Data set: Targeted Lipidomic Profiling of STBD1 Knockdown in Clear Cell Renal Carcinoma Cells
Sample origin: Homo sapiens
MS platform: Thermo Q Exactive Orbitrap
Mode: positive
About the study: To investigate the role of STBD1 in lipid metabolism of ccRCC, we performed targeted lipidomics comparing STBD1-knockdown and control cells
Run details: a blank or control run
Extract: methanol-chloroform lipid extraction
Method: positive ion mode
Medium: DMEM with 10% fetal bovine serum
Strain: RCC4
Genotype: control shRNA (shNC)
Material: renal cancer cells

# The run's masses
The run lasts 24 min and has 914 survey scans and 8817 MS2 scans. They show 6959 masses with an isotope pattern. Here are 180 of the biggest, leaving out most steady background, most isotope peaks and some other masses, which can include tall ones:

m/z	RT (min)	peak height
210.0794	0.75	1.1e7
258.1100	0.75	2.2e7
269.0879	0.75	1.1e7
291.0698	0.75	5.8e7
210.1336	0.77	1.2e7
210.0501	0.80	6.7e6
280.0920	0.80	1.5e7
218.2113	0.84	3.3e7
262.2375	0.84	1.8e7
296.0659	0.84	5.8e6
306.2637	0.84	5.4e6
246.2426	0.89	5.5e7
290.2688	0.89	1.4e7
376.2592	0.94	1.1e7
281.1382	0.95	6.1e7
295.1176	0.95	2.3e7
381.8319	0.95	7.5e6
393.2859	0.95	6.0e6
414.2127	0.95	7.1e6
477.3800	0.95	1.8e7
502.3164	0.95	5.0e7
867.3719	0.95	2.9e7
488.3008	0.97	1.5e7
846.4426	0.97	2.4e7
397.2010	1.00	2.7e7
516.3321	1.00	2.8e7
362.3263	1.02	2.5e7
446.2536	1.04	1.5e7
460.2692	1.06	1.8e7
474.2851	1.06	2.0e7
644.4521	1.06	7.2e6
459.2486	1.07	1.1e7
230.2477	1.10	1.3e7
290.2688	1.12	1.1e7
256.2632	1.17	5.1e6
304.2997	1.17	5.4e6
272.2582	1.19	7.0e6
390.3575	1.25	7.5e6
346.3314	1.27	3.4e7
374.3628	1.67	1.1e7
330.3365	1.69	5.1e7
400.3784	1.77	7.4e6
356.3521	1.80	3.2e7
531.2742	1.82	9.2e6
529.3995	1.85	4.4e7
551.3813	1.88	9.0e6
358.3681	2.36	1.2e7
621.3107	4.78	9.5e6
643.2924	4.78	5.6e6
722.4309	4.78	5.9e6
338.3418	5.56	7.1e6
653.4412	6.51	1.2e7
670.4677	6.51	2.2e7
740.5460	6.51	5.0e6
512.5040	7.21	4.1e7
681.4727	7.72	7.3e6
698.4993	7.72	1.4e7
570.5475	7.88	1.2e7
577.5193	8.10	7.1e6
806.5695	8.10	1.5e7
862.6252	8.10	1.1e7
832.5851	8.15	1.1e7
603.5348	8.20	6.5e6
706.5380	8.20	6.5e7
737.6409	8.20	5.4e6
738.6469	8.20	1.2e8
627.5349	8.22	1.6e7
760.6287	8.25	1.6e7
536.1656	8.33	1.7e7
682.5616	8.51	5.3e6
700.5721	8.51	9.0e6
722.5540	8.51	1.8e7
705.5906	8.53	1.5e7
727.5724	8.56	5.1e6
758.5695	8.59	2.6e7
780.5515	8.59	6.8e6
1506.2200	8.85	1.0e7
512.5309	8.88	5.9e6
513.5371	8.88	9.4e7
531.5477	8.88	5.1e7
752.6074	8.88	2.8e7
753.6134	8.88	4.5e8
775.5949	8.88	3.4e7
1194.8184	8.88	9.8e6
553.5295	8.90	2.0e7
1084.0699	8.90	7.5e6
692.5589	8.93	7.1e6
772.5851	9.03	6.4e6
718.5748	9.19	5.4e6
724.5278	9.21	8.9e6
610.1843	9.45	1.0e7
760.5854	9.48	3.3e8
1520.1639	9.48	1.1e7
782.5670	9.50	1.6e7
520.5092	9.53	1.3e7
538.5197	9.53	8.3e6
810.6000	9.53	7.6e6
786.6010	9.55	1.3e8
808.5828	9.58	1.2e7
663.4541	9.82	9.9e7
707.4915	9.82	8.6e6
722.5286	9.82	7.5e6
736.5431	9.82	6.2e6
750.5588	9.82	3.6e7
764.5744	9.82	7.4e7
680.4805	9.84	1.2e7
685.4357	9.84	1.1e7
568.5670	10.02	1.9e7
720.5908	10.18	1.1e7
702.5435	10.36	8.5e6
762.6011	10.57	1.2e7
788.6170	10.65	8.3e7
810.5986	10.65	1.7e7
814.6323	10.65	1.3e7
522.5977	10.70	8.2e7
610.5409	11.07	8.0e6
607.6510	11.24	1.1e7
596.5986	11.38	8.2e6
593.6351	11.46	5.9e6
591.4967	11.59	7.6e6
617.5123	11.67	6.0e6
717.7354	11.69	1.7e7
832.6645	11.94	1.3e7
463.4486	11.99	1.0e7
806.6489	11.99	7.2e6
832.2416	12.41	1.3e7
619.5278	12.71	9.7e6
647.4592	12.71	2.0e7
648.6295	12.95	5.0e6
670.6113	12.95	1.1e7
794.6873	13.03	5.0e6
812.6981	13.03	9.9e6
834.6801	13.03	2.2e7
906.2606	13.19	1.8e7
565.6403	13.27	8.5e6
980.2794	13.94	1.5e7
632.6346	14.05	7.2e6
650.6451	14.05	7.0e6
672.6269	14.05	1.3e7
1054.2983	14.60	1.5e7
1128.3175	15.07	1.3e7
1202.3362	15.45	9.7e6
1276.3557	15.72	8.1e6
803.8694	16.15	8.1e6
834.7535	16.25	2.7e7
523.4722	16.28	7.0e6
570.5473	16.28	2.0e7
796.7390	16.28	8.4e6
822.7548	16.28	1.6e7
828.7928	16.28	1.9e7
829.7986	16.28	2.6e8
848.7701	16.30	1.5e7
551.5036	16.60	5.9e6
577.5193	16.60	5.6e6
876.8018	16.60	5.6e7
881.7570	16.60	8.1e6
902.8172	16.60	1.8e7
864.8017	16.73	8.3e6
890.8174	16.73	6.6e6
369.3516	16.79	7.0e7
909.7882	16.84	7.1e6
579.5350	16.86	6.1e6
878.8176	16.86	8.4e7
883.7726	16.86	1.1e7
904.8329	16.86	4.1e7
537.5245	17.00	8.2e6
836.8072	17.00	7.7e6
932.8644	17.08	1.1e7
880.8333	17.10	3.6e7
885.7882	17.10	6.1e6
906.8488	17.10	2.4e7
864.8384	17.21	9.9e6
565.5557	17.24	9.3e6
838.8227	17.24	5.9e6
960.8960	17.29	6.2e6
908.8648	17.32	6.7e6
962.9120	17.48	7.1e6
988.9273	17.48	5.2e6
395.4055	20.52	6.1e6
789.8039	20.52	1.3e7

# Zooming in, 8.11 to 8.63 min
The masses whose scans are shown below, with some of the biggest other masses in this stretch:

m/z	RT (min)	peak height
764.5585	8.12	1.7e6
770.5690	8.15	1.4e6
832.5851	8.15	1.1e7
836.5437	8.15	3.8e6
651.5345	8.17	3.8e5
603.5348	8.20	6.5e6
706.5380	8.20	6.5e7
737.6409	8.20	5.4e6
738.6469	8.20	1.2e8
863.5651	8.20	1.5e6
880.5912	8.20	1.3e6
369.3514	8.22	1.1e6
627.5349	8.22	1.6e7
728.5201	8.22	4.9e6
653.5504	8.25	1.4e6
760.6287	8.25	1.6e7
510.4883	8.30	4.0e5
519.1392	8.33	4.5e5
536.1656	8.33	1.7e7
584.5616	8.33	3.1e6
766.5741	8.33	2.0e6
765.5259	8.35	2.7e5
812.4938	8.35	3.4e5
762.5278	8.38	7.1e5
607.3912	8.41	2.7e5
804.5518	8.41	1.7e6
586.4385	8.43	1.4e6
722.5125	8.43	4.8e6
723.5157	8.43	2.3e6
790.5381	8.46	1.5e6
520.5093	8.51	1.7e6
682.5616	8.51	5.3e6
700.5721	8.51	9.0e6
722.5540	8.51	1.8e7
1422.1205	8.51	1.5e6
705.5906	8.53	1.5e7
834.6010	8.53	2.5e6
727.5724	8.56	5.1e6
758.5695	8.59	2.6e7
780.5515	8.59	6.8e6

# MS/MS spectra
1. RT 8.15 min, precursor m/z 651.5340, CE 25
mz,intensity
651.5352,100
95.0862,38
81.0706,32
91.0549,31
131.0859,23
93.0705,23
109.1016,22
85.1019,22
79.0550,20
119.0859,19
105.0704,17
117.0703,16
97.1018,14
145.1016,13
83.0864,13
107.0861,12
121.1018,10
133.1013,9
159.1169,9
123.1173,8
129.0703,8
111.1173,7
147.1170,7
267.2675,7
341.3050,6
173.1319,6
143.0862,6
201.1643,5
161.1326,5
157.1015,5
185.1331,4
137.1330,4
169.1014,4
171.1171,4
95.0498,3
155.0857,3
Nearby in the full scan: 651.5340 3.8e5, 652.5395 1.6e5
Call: Ion C43H71O4+, likely [M+H-H2O]+ of C43H72O5; structure open. Estimated probability 0.93. Likely class: Glycerolipids.
Fragment ions: 79.0550 C6H7+; 81.0706 C6H9+; 83.0864 C6H11+; 85.1019 C6H13+; 91.0549 C7H7+; 93.0705 C7H9+; 95.0498 C6H7O+; 95.0862 C7H11+; 97.1018 C7H13+; 105.0704 C8H9+; 107.0861 C8H11+; 109.1016 C8H13+; 111.1173 C8H15+; 117.0703 C9H9+; 119.0859 C9H11+; 121.1018 C9H13+; 123.1173 C9H15+; 129.0703 C10H9+; 131.0859 C10H11+; 133.1013 C10H13+; 137.1330 C10H17+; 143.0862 C11H11+; 145.1016 C11H13+; 147.1170 C11H15+; 155.0857 C12H11+; 157.1015 C12H13+; 159.1169 C12H15+; 161.1326 C12H17+; 169.1014 C13H13+; 171.1171 C13H15+; 185.1331 C14H17+; 201.1643 C15H21+; 651.5352 precursor

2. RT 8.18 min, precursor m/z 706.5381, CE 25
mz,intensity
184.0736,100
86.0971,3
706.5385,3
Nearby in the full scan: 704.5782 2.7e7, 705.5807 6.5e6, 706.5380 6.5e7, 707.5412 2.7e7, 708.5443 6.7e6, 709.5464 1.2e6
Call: [M+H]+ of PC 30:0, C38H76NO8P. Estimated probability 0.93.
Fragment ions: 184.0736 C5H15NO4P+; 706.5385 precursor

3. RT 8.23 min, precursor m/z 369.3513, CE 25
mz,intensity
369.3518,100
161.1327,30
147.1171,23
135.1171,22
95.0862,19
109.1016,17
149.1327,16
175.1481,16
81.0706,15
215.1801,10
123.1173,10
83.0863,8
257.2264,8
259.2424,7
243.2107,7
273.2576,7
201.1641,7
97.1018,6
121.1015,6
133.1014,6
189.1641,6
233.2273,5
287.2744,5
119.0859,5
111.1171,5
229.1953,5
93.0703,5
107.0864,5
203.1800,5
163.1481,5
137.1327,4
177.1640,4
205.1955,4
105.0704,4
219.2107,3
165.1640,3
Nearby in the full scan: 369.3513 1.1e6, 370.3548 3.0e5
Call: Tentatively 5-beta-cholestan-3-beta,6-beta-diol, CC(C)CCCC(C)C1CCC2C3CC(O)C4CC(O)CCC4(C)C3CCC12C or a related isomer (C27H48O2, [M+H-2H2O]+). Estimated probability 0.68. Likely class: Steroids and steroid derivatives.
Fragment ions: 81.0706 C6H9+; 83.0863 C6H11+; 93.0703 C7H9+; 95.0862 C7H11+; 97.1018 C7H13+; 105.0704 C8H9+; 107.0864 C8H11+; 109.1016 C8H13+; 111.1171 C8H15+; 119.0859 C9H11+; 121.1015 C9H13+; 123.1173 C9H15+; 133.1014 C10H13+; 135.1171 C10H15+; 137.1327 C10H17+; 147.1171 C11H15+; 149.1327 C11H17+; 161.1327 C12H17+; 163.1481 C12H19+; 165.1640 C12H21+; 175.1481 C13H19+ (C14H26 lost); 177.1640 C13H21+ (C14H24 lost); 189.1641 C14H21+ (C13H24 lost); 201.1641 C15H21+ (C12H24 lost); 203.1800 C15H23+ (C12H22 lost); 205.1955 C15H25+ (C12H20 lost); 215.1801 C16H23+ (C11H22 lost); 229.1953 C17H25+ (C10H20 lost); 233.2273 C17H29+ (C10H16 lost); 287.2744 C21H35+ (C6H10 lost); 369.3518 precursor

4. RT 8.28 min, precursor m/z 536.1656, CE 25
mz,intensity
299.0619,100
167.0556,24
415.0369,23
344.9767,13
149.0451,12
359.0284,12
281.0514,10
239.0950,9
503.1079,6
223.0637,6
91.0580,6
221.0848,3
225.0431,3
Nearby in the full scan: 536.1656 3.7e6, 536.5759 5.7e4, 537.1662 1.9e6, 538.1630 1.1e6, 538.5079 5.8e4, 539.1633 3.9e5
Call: Reads as siloxane background ion. Estimated probability 0.95.

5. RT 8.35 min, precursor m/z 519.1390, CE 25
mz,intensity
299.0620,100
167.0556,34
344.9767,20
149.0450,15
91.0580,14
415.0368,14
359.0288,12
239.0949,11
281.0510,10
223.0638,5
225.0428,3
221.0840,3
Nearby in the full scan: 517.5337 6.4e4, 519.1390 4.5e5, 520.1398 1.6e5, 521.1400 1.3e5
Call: Reads as siloxane background ion. Estimated probability 0.95.

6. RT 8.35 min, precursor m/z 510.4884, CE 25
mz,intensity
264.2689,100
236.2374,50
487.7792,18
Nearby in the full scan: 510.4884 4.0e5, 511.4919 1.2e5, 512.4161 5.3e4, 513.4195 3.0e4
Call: Composition C32H64NO3+; not identified further.

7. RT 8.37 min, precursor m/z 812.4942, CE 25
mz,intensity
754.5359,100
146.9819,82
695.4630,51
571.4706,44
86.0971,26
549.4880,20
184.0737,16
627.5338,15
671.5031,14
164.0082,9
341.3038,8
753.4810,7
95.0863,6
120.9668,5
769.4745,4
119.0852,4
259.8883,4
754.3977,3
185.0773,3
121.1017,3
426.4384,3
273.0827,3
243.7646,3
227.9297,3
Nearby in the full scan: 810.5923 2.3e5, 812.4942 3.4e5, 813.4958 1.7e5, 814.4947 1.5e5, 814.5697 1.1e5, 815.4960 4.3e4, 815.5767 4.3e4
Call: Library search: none. No confident formula. Fragments with one fitting formula: 95.0863 C7H11+, 86.0971 C5H12N+.

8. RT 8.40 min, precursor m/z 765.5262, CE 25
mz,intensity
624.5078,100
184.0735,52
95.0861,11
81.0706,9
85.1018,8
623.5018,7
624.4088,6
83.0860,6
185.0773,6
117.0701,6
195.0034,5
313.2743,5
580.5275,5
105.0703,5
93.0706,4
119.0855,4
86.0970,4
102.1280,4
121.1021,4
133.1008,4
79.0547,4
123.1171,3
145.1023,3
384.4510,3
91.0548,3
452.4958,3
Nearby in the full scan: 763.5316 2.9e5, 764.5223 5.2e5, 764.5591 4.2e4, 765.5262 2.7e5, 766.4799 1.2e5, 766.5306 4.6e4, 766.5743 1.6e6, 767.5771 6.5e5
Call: Composition C43H75NO8P+; not identified further. Estimated probability 0.94. Likely class: Glycerophospholipids. What was isolated is the M+1 isotope of that ion.

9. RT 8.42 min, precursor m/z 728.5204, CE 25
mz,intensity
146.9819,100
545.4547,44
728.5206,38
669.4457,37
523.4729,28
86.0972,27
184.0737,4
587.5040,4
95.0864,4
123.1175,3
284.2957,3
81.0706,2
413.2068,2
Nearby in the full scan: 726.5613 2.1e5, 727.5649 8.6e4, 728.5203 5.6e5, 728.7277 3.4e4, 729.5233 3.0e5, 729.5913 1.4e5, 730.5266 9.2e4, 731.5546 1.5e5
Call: This mass peaks at the same time as that of scan 2, and together they fit one molecule, C38H76NO8P, as [M+H]+ there and [M+Na]+ here. So this ion is probably C38H76NNaO8P+.
Fragment ions: 86.0972 C5H12N+; 146.9819 C2H5NaO4P+; 523.4729 C31H64NaO4+; 587.5040 C36H68NaO4+ (C2H8NO4P lost); 728.5206 precursor

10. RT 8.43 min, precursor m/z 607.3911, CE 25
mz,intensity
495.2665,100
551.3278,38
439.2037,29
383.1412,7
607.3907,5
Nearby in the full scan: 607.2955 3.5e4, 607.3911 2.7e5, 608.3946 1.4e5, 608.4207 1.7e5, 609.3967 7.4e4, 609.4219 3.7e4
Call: Ion C38H56O4P+, likely [M+H]+ of C38H55O4P; structure open.

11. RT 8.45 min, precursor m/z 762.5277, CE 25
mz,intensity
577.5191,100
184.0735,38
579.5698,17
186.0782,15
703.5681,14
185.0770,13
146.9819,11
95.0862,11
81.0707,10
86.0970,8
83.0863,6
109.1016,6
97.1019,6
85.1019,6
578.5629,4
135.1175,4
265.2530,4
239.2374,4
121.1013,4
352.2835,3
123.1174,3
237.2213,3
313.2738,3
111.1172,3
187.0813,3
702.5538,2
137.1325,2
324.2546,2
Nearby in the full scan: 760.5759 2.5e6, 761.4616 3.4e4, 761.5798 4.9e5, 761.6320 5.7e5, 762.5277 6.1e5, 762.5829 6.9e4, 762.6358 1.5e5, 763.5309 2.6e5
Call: Composition C40H77NO10P+; not identified further.

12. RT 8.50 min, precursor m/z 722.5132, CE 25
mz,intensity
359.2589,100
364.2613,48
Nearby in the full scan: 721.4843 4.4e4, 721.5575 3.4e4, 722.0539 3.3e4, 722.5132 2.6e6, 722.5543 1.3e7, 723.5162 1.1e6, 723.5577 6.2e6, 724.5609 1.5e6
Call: Composition C41H73NO7P+; not identified further. Estimated probability 0.97. Likely class: Glycerophospholipids. This scan alone may not settle the call. The spectrum may be mixed.
Fragment ions: 359.2589 C23H35O3+

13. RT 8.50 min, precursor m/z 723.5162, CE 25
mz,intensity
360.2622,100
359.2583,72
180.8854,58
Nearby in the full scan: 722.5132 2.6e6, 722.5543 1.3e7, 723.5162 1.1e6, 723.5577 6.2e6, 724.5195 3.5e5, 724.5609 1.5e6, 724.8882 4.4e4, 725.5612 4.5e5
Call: Composition C41H73NO7P+; not identified further. What was isolated is the M+1 isotope of that ion. The spectrum may be mixed.

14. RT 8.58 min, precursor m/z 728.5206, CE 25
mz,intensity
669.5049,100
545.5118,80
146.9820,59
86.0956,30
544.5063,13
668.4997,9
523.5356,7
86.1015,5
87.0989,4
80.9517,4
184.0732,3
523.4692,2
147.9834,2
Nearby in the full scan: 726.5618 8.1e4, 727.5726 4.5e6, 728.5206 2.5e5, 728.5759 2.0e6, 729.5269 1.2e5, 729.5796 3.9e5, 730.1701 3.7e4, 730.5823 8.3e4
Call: This mass peaks at the same time as that of scan 2, and the two masses fit one molecule, C38H76NO8P, as [M+H]+ there and [M+Na]+ here. The ion is then C38H76NNaO8P+.

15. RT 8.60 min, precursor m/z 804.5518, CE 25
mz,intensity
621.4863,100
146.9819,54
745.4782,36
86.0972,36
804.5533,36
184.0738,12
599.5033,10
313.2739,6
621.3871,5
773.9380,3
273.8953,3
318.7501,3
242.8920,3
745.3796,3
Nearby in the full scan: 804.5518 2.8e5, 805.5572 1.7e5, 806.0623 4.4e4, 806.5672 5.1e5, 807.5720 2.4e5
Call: Composition C44H80NNaO8P+; not identified further.

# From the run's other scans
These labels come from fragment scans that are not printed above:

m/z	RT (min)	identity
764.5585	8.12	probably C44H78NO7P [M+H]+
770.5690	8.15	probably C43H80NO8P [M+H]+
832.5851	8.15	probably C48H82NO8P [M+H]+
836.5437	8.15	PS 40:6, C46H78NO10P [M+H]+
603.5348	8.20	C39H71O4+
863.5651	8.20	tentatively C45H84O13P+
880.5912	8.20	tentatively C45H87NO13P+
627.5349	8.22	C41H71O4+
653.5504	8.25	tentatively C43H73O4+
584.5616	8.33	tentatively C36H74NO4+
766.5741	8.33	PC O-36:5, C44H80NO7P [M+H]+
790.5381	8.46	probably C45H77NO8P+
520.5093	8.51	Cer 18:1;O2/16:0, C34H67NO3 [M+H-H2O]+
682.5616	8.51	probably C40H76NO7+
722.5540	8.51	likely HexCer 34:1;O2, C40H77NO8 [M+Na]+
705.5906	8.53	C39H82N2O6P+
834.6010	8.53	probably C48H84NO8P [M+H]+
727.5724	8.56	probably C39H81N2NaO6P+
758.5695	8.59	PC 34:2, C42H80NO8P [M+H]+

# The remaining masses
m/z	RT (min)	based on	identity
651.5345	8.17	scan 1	probably C43H72O5 [M+H-H2O]+
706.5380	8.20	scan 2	PC 30:0, C38H76NO8P [M+H]+
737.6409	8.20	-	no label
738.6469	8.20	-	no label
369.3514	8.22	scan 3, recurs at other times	tentatively 5-beta-cholestan-3-beta,6-beta-diol or an isomer, C27H48O2 [M+H-2H2O]+ (perhaps background, or a peak's tail)
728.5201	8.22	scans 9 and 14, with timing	probably [M+Na]+ of the molecule that gives 706.5380 (PC 30:0)
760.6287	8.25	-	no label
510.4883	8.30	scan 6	probably C32H64NO3+
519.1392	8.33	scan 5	probably a siloxane background ion
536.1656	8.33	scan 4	probably a siloxane background ion
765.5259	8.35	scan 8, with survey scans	probably an isotope peak of 762.5278
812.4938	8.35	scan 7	no label
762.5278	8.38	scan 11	probably C40H77NO10P+
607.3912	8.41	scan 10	probably C38H55O4P [M+H]+
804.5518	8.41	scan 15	probably C44H80NNaO8P+
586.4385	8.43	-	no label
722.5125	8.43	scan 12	probably C41H73NO7P+ (the spectrum may be mixed)
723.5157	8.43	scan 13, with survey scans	probably an isotope peak of 722.5125
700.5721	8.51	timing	probably [M+H]+ of the molecule that gives 722.5540 (likely HexCer 34:1;O2)
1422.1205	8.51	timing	probably [2M+Na]+ of the molecule that gives 722.5540 (likely HexCer 34:1;O2)
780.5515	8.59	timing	probably [M+Na]+ of the molecule that gives 758.5695 (PC 34:2)

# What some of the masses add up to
- At 8.20 min, 2 masses probably come from one molecule, PC 30:0 (C38H76NO8P): 706.5380 [M+H]+ and 728.5201 [M+Na]+.
- At 8.51 min, 3 masses probably come from one molecule, likely HexCer 34:1;O2 (C40H77NO8): 722.5540 [M+Na]+, 700.5721 [M+H]+ and 1422.1205 [2M+Na]+.
- At 8.59 min, 2 masses probably come from one molecule, PC 34:2 (C42H80NO8P): 758.5695 [M+H]+ and 780.5515 [M+Na]+.